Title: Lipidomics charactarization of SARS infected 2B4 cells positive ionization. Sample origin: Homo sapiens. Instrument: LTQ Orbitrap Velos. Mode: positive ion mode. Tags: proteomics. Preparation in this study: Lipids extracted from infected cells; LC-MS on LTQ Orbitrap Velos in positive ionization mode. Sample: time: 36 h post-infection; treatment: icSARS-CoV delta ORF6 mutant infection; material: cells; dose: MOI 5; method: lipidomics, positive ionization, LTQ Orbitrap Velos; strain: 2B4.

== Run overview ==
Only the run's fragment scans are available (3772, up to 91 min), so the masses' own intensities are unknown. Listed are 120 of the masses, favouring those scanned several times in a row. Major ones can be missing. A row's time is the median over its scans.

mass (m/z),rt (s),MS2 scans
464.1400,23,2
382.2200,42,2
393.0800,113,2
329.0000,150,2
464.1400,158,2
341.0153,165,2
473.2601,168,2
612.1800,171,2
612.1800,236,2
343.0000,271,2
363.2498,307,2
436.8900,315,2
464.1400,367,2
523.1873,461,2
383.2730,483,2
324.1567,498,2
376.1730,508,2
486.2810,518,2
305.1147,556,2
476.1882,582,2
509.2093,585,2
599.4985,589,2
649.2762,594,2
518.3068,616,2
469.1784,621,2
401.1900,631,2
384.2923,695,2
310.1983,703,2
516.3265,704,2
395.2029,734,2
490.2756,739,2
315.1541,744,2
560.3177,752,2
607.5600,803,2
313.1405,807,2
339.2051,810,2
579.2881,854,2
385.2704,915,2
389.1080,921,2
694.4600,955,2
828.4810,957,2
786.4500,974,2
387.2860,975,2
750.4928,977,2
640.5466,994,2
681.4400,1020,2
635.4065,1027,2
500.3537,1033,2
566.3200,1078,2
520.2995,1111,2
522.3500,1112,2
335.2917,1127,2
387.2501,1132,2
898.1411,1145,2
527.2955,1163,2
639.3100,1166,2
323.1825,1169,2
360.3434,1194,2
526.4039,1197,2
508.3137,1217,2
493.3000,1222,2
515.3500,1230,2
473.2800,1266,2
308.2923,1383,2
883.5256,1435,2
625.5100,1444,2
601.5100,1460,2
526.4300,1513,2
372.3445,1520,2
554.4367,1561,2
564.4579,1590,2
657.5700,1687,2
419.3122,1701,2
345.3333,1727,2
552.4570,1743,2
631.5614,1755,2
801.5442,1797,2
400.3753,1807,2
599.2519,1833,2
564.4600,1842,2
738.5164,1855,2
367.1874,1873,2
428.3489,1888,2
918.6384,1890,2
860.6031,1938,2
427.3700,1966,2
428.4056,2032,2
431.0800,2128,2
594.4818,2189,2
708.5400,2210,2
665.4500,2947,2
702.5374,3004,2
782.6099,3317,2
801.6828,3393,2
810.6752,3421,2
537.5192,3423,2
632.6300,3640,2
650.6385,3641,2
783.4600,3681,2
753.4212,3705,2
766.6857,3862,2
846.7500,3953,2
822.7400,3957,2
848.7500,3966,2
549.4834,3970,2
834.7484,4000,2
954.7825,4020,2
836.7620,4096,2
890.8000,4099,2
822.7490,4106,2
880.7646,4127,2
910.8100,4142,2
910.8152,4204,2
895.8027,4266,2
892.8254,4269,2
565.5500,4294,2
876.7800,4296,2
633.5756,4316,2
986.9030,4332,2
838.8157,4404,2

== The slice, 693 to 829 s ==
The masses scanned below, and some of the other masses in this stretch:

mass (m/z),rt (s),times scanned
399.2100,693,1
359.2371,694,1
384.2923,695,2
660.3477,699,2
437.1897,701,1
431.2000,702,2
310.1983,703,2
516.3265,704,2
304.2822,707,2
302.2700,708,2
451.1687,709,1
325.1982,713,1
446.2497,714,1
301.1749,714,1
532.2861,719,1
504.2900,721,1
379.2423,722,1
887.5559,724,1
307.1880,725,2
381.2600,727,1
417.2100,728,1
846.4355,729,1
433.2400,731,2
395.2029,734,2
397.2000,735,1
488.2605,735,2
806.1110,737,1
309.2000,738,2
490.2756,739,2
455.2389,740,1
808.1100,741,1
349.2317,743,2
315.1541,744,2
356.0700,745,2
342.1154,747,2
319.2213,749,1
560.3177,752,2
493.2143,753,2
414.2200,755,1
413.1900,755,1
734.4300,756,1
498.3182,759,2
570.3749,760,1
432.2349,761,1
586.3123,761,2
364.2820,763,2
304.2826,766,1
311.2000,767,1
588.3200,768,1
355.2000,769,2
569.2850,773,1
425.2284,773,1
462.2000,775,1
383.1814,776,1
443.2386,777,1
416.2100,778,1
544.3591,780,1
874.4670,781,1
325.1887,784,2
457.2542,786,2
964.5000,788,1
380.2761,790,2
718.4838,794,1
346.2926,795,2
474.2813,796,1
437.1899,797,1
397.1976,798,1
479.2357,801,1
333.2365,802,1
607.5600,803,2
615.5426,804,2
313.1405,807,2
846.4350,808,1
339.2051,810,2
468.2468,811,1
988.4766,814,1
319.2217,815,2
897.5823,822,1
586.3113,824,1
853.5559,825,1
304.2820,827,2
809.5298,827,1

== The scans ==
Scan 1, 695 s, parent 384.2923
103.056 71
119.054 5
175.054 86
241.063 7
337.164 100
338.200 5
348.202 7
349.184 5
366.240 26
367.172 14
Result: Ion formula C18H42NO7+; adduct and structure open. This scan alone may not settle the call. Some main peaks are unassigned, so the spectrum may be mixed.

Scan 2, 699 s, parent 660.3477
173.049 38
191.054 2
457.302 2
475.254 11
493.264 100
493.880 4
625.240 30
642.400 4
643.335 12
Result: Ion formula C39H50NO8+; adduct and structure open. Confidence 0.96. Likely class: Benzene and substituted derivatives. This scan alone may not settle the call.
Peaks:
- 475.254: C26H37NO7+•
- 493.264: C26H39NO8+•

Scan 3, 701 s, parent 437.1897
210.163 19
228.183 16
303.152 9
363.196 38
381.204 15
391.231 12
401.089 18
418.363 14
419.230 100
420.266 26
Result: Ion formula probably C24H30NaO6+.

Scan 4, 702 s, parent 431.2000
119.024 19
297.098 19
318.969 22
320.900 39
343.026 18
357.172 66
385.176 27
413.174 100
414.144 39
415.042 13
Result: Ion formula probably C22H32NaO7+. This scan alone may not settle the call. Some main peaks are unassigned, so the spectrum may be mixed.

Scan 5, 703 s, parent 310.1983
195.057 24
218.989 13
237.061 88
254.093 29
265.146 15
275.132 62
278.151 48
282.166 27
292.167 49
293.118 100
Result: Ion formula probably C17H28NO4+. Some main peaks are unassigned, so the spectrum may be mixed.

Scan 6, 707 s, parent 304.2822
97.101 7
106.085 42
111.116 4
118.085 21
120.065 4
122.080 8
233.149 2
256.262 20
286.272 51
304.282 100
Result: Tentatively N,N-bis(2-hydroxyethyl)tridecan-1-amine oxide, CCCCCCCCCCCCC[N+]([O-])(CCO)CCO or a related isomer (C17H37NO3, [M+H]+). Confidence 0.68.
Peaks:
- 97.101: C7H13+
- 106.085: C4H12NO2+
- 111.116: C8H15+
- 118.085: C5H12NO2+
- 120.065: C4H10NO3+
- 122.080: C4H12NO3+
- 256.262: C16H34NO+ (loss of CH4O2)
- 286.272: C17H36NO2+ (loss of H2O)
- 304.282: C17H38NO3+ (precursor)

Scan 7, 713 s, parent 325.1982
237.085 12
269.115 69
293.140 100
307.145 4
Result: Ion formula probably C18H29O5+. This scan alone may not settle the call. Some main peaks are unassigned, so the spectrum may be mixed.

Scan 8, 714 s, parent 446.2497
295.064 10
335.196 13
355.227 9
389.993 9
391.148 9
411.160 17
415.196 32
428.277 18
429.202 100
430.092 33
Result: Ion formula probably C25H36NO6+. This scan alone may not settle the call. Some main peaks are unassigned, so the spectrum may be mixed.

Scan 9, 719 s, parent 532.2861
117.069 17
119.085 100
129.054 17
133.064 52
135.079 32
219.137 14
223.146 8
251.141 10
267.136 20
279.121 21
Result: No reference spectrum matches. Candidate ion formulas, none certain: C29H42NO8+ 0.88. Assuming C29H42NO8+: assigned product ions: 279.121 C15H19O5+, 267.136 C18H19O2+, 251.141 C18H19O+, 223.146 C17H19+, 219.137 C14H19O2+, 135.079 C9H11O+, 133.064 C9H9O+, 129.054 C6H9O3+, 119.085 C9H11+, 117.069 C9H9+.

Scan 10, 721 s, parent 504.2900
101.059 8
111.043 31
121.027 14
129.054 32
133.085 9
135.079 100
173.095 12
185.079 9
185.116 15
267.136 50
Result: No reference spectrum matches. Candidate ion formulas, none certain: C28H42NO7+ 0.22. Small ions: 135.079 C9H11O+, 133.085 C6H13O3+, 129.054 C6H9O3+, 111.043 C6H7O2+, 101.059 C5H9O2+.

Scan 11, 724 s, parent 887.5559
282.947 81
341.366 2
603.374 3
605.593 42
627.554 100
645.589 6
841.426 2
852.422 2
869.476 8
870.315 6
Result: Ion formula probably C47H84O13P+.

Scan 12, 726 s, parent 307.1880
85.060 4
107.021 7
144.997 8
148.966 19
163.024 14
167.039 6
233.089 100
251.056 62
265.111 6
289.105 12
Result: Ion formula C18H27O4+; adduct and structure open. This scan alone may not settle the call. Some main peaks are unassigned, so the spectrum may be mixed.

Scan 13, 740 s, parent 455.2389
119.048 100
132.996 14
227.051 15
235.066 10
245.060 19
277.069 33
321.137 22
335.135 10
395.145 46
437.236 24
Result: Ion formula probably C27H35O6+.

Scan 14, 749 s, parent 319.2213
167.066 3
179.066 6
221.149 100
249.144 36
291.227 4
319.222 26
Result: Ion C18H32NaO3+, likely [M+Na]+ of C18H32O3; structure open. This scan alone may not settle the call. Confidence 0.74.
Peaks:
- 179.066: C8H12NaO3+
- 221.149: C12H22NaO2+ (loss of C6H10O)
- 249.144: C13H22NaO3+ (loss of C5H10)
- 291.227: C17H32NaO2+ (loss of CO)
- 319.222: C18H32NaO3+ (precursor)

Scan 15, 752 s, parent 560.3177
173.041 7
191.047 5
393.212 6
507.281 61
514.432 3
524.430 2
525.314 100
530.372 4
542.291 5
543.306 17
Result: Ion formula probably C31H46NO8+. This scan alone may not settle the call. Some main peaks are unassigned, so the spectrum may be mixed.

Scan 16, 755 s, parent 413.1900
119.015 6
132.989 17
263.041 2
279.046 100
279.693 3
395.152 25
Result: Ion formula probably C22H30NaO6+. This scan alone may not settle the call. Some main peaks are unassigned, so the spectrum may be mixed.

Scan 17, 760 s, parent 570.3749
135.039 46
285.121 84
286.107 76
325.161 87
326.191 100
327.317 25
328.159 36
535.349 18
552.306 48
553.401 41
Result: Ion formula probably C34H52NO6+. Another ion of the same compound would help confirm this. Some main peaks are unassigned, so the spectrum may be mixed.

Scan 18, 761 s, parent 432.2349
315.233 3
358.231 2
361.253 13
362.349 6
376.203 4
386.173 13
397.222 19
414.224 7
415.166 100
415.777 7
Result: Ion formula probably C24H34NO6+. This scan alone may not settle the call. Some main peaks are unassigned, so the spectrum may be mixed.

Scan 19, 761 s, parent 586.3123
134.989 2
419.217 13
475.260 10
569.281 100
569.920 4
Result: Ion formula C36H44NO6+; adduct and structure open. This scan alone may not settle the call.

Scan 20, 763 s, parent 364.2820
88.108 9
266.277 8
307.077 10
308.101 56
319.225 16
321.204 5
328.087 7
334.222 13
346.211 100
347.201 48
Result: Ion formula probably C22H38NO3+. This scan alone may not settle the call. Some main peaks are unassigned, so the spectrum may be mixed.

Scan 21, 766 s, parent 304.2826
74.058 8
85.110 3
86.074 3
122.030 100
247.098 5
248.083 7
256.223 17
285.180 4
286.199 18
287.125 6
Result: Ion formula C17H38NO3+; adduct and structure open. This scan alone may not settle the call. Some main peaks are unassigned, so the spectrum may be mixed.

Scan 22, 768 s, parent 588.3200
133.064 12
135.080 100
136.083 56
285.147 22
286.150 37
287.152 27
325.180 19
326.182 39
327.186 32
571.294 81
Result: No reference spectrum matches. No formula scored well. Precursor loses NH3 to 571.294. Small ions: 135.080 C9H11O+.

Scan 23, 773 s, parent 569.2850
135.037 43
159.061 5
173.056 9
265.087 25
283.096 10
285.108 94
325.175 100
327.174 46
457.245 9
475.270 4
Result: Ion formula probably C36H41O6+. This scan alone may not settle the call. Some main peaks are unassigned, so the spectrum may be mixed.

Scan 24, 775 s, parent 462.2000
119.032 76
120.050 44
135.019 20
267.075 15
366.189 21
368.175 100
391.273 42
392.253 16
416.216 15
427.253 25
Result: Ion formula probably C26H28N3O5+. This scan alone may not settle the call.

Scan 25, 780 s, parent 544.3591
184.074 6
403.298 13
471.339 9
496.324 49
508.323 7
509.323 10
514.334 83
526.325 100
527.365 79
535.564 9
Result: Ion formula probably C32H50NO6+.

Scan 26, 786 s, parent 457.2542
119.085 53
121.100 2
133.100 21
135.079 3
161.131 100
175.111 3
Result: Ion formula probably C27H37O6+. This scan alone may not settle the call. Confidence 0.78.
Peaks:
- 119.085: C9H11+
- 133.100: C10H13+
- 161.131: C12H17+

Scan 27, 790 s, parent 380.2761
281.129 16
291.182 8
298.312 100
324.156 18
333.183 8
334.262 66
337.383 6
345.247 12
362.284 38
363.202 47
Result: Ion formula probably C22H38NO4+. Some main peaks are unassigned, so the spectrum may be mixed.

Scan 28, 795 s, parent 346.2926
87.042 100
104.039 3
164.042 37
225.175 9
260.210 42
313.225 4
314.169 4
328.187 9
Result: Ion formula C19H40NO4+; adduct and structure open. This scan alone may not settle the call. Some main peaks are unassigned, so the spectrum may be mixed.

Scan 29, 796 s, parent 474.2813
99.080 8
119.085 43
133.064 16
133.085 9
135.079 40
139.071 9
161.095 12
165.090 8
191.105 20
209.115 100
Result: Ion C27H40NO6+, likely [M+NH4]+ of C27H36O6; structure open. Confidence 0.86. Likely class: Benzene and substituted derivatives.
Peaks:
- 99.080: C6H11O+
- 119.085: C9H11+
- 133.064: C9H9O+
- 135.079: C9H11O+
- 161.095: C11H13O+
- 165.090: C10H13O2+
- 191.105: C12H15O2+
- 209.115: C12H17O3+

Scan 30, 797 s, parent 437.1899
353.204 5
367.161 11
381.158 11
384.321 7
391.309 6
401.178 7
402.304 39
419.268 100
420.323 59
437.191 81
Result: Ion formula probably C24H30NaO6+. This scan alone may not settle the call. Some main peaks are unassigned, so the spectrum may be mixed.

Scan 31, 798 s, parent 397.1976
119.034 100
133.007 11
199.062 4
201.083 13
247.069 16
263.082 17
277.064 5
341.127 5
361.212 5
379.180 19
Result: Ion formula probably C24H29O5+. This scan alone may not settle the call. Confidence 0.79.
Peaks:
- 119.034: C4H7O4+

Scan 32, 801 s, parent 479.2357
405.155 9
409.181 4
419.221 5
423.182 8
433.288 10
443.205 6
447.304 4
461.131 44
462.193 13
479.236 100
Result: Ion formula probably C27H36NaO6+. Another ion of the same compound would help confirm this.

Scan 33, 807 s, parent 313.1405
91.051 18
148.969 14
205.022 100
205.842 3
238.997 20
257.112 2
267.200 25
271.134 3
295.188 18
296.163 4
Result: Ion formula C19H21O4+; adduct and structure open. This scan alone may not settle the call. Some main peaks are unassigned, so the spectrum may be mixed.

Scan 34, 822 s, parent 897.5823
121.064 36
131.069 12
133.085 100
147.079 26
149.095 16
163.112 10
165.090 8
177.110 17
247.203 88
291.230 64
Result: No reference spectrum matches. No formula scored well. Small ions: 165.090 C10H13O2+, 149.095 C10H13O+, 133.085 C6H13O3+, 131.069 C6H11O3+, 121.064 C8H9O+. Often a marker: 133.085 (polyethylene glycol unit); isomers are possible.

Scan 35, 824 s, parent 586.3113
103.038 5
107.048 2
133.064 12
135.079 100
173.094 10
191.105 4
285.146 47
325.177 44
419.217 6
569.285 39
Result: Tentatively CC(C)(c1ccc(O)cc1)c1ccc(OCC(O)COc2ccc(C(C)(C)c3ccc(OCC4CO4)cc3)cc2)cc1 or a related isomer (C36H40O6, [M+NH4]+). Confidence 0.50. Likely class: Benzene and substituted derivatives.
Possible structures for C36H40O6 [M+NH4]+ (probability):
- CC(C)(c1ccc(O)cc1)c1ccc(OCC(O)COc2ccc(C(C)(C)c3ccc(OCC4CO4)cc3)cc2)cc1 (0.22)
- CC1(C)c2ccc(cc2)OCC(O)COc2ccc(cc2)C(C)(C)c2ccc(cc2)OCC(O)COc2ccc1cc2 (0.22)
- not listed (0.56)
Peaks:
- 103.038: C4H7O3+
- 133.064: C9H9O+
- 135.079: C9H11O+
- 173.094: C12H13O+
- 191.105: C12H15O2+
- 285.146: C18H21O3+
- 325.177: C21H25O3+
- 419.217: C27H31O4+
- 569.285: C36H41O6+ (loss of NH3)

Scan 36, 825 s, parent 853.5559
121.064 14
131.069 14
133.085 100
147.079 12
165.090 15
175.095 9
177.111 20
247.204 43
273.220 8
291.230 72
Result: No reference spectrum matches. No formula scored well. Small ions: 133.085 C6H13O3+, 131.069 C6H11O3+, 121.064 C8H9O+. Often a marker: 133.085 (polyethylene glycol unit); isomers are possible.

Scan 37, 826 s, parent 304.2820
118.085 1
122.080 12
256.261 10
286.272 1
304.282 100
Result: Tentatively N,N-bis(2-hydroxyethyl)tridecan-1-amine oxide, CCCCCCCCCCCCC[N+]([O-])(CCO)CCO or a related isomer (C17H37NO3, [M+H]+). Confidence 0.52. Likely class: Organonitrogen compounds.
Possible structures for C17H37NO3 [M+H]+ (probability):
- N,N-bis(2-hydroxyethyl)tridecan-1-amine oxide, CCCCCCCCCCCCC[N+]([O-])(CCO)CCO (0.39)
- not listed (0.61)
Peaks:
- 118.085: C5H12NO2+
- 122.080: C4H12NO3+
- 256.261: C16H34NO+ (loss of CH4O2)
- 286.272: C17H36NO2+ (loss of H2O)
- 304.282: C17H38NO3+ (precursor)

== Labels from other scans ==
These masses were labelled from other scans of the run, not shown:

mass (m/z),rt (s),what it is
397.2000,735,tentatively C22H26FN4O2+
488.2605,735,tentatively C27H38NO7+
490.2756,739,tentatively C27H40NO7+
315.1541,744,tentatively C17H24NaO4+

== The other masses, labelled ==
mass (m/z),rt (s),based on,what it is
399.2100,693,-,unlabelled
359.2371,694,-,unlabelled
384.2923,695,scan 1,probably C18H42NO7+ (the spectrum may be mixed)
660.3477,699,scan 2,probably C39H50NO8+
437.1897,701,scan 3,tentatively C24H30NaO6+
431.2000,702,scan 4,tentatively C22H32NaO7+ (the spectrum may be mixed)
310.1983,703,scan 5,tentatively C17H28NO4+ (the spectrum may be mixed)
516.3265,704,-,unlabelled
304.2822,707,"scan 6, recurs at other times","tentatively N,N-bis(2-hydroxyethyl)tridecan-1-amine oxide or an isomer, C17H37NO3 [M+H]+, usually a lab contaminant (perhaps background, or a peak's tail)"
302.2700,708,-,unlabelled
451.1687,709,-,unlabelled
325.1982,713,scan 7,tentatively C18H29O5+ (the spectrum may be mixed)
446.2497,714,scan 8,tentatively C25H36NO6+ (the spectrum may be mixed)
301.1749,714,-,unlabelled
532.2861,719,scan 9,unlabelled
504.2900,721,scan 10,unlabelled
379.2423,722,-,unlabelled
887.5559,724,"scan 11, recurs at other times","tentatively C47H84O13P+ (perhaps background, or a peak's tail)"
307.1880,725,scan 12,probably C18H27O4+ (the spectrum may be mixed)
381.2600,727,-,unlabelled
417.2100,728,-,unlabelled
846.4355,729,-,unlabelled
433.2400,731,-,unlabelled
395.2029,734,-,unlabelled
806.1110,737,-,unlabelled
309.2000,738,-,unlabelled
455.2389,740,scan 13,tentatively C27H35O6+
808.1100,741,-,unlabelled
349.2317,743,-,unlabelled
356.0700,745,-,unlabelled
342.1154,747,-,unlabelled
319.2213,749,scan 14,probably C18H32O3 [M+Na]+
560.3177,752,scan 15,tentatively C31H46NO8+ (the spectrum may be mixed)
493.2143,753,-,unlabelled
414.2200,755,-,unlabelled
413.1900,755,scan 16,tentatively C22H30NaO6+ (the spectrum may be mixed)
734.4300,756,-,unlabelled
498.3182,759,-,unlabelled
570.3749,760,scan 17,tentatively C34H52NO6+ (the spectrum may be mixed)
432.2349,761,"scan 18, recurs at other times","tentatively C24H34NO6+ (the spectrum may be mixed) (perhaps background, or a peak's tail)"
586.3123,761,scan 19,probably C36H44NO6+
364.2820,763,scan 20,tentatively C22H38NO3+ (the spectrum may be mixed)
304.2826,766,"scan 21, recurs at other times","probably C17H38NO3+ (the spectrum may be mixed) (perhaps background, or a peak's tail)"
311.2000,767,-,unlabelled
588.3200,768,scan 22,unlabelled
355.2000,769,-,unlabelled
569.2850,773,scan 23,tentatively C36H41O6+ (the spectrum may be mixed)
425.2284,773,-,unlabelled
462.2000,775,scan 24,tentatively C26H28N3O5+
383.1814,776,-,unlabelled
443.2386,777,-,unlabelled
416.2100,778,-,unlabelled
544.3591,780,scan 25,tentatively C32H50NO6+
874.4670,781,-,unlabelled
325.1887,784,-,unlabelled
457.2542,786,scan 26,tentatively C27H37O6+
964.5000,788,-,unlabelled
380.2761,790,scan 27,tentatively C22H38NO4+ (the spectrum may be mixed)
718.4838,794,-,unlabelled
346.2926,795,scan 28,probably C19H40NO4+ (the spectrum may be mixed)
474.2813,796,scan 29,probably C27H36O6 [M+NH4]+
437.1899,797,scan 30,tentatively C24H30NaO6+ (the spectrum may be mixed)
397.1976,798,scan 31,tentatively C24H29O5+
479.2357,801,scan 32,tentatively C27H36NaO6+
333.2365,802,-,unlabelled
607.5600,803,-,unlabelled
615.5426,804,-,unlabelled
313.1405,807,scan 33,probably C19H21O4+ (the spectrum may be mixed)
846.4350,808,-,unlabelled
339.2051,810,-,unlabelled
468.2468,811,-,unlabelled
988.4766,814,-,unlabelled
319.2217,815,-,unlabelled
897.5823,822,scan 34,unlabelled
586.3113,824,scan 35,"tentatively CC(C)(c1ccc(O)cc1)c1ccc(OCC(O)COc2ccc(C(C)(C)c3ccc(OCC4CO4)cc3)cc2)cc1 or an isomer, C36H40O6 [M+NH4]+, usually a lab contaminant"
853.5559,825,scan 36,unlabelled
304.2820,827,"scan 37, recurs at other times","tentatively N,N-bis(2-hydroxyethyl)tridecan-1-amine oxide or an isomer, C17H37NO3 [M+H]+, usually a lab contaminant (perhaps background, or a peak's tail)"
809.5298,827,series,"probably an ethoxylated polymer, in a series 44.026 Da apart in neutral mass"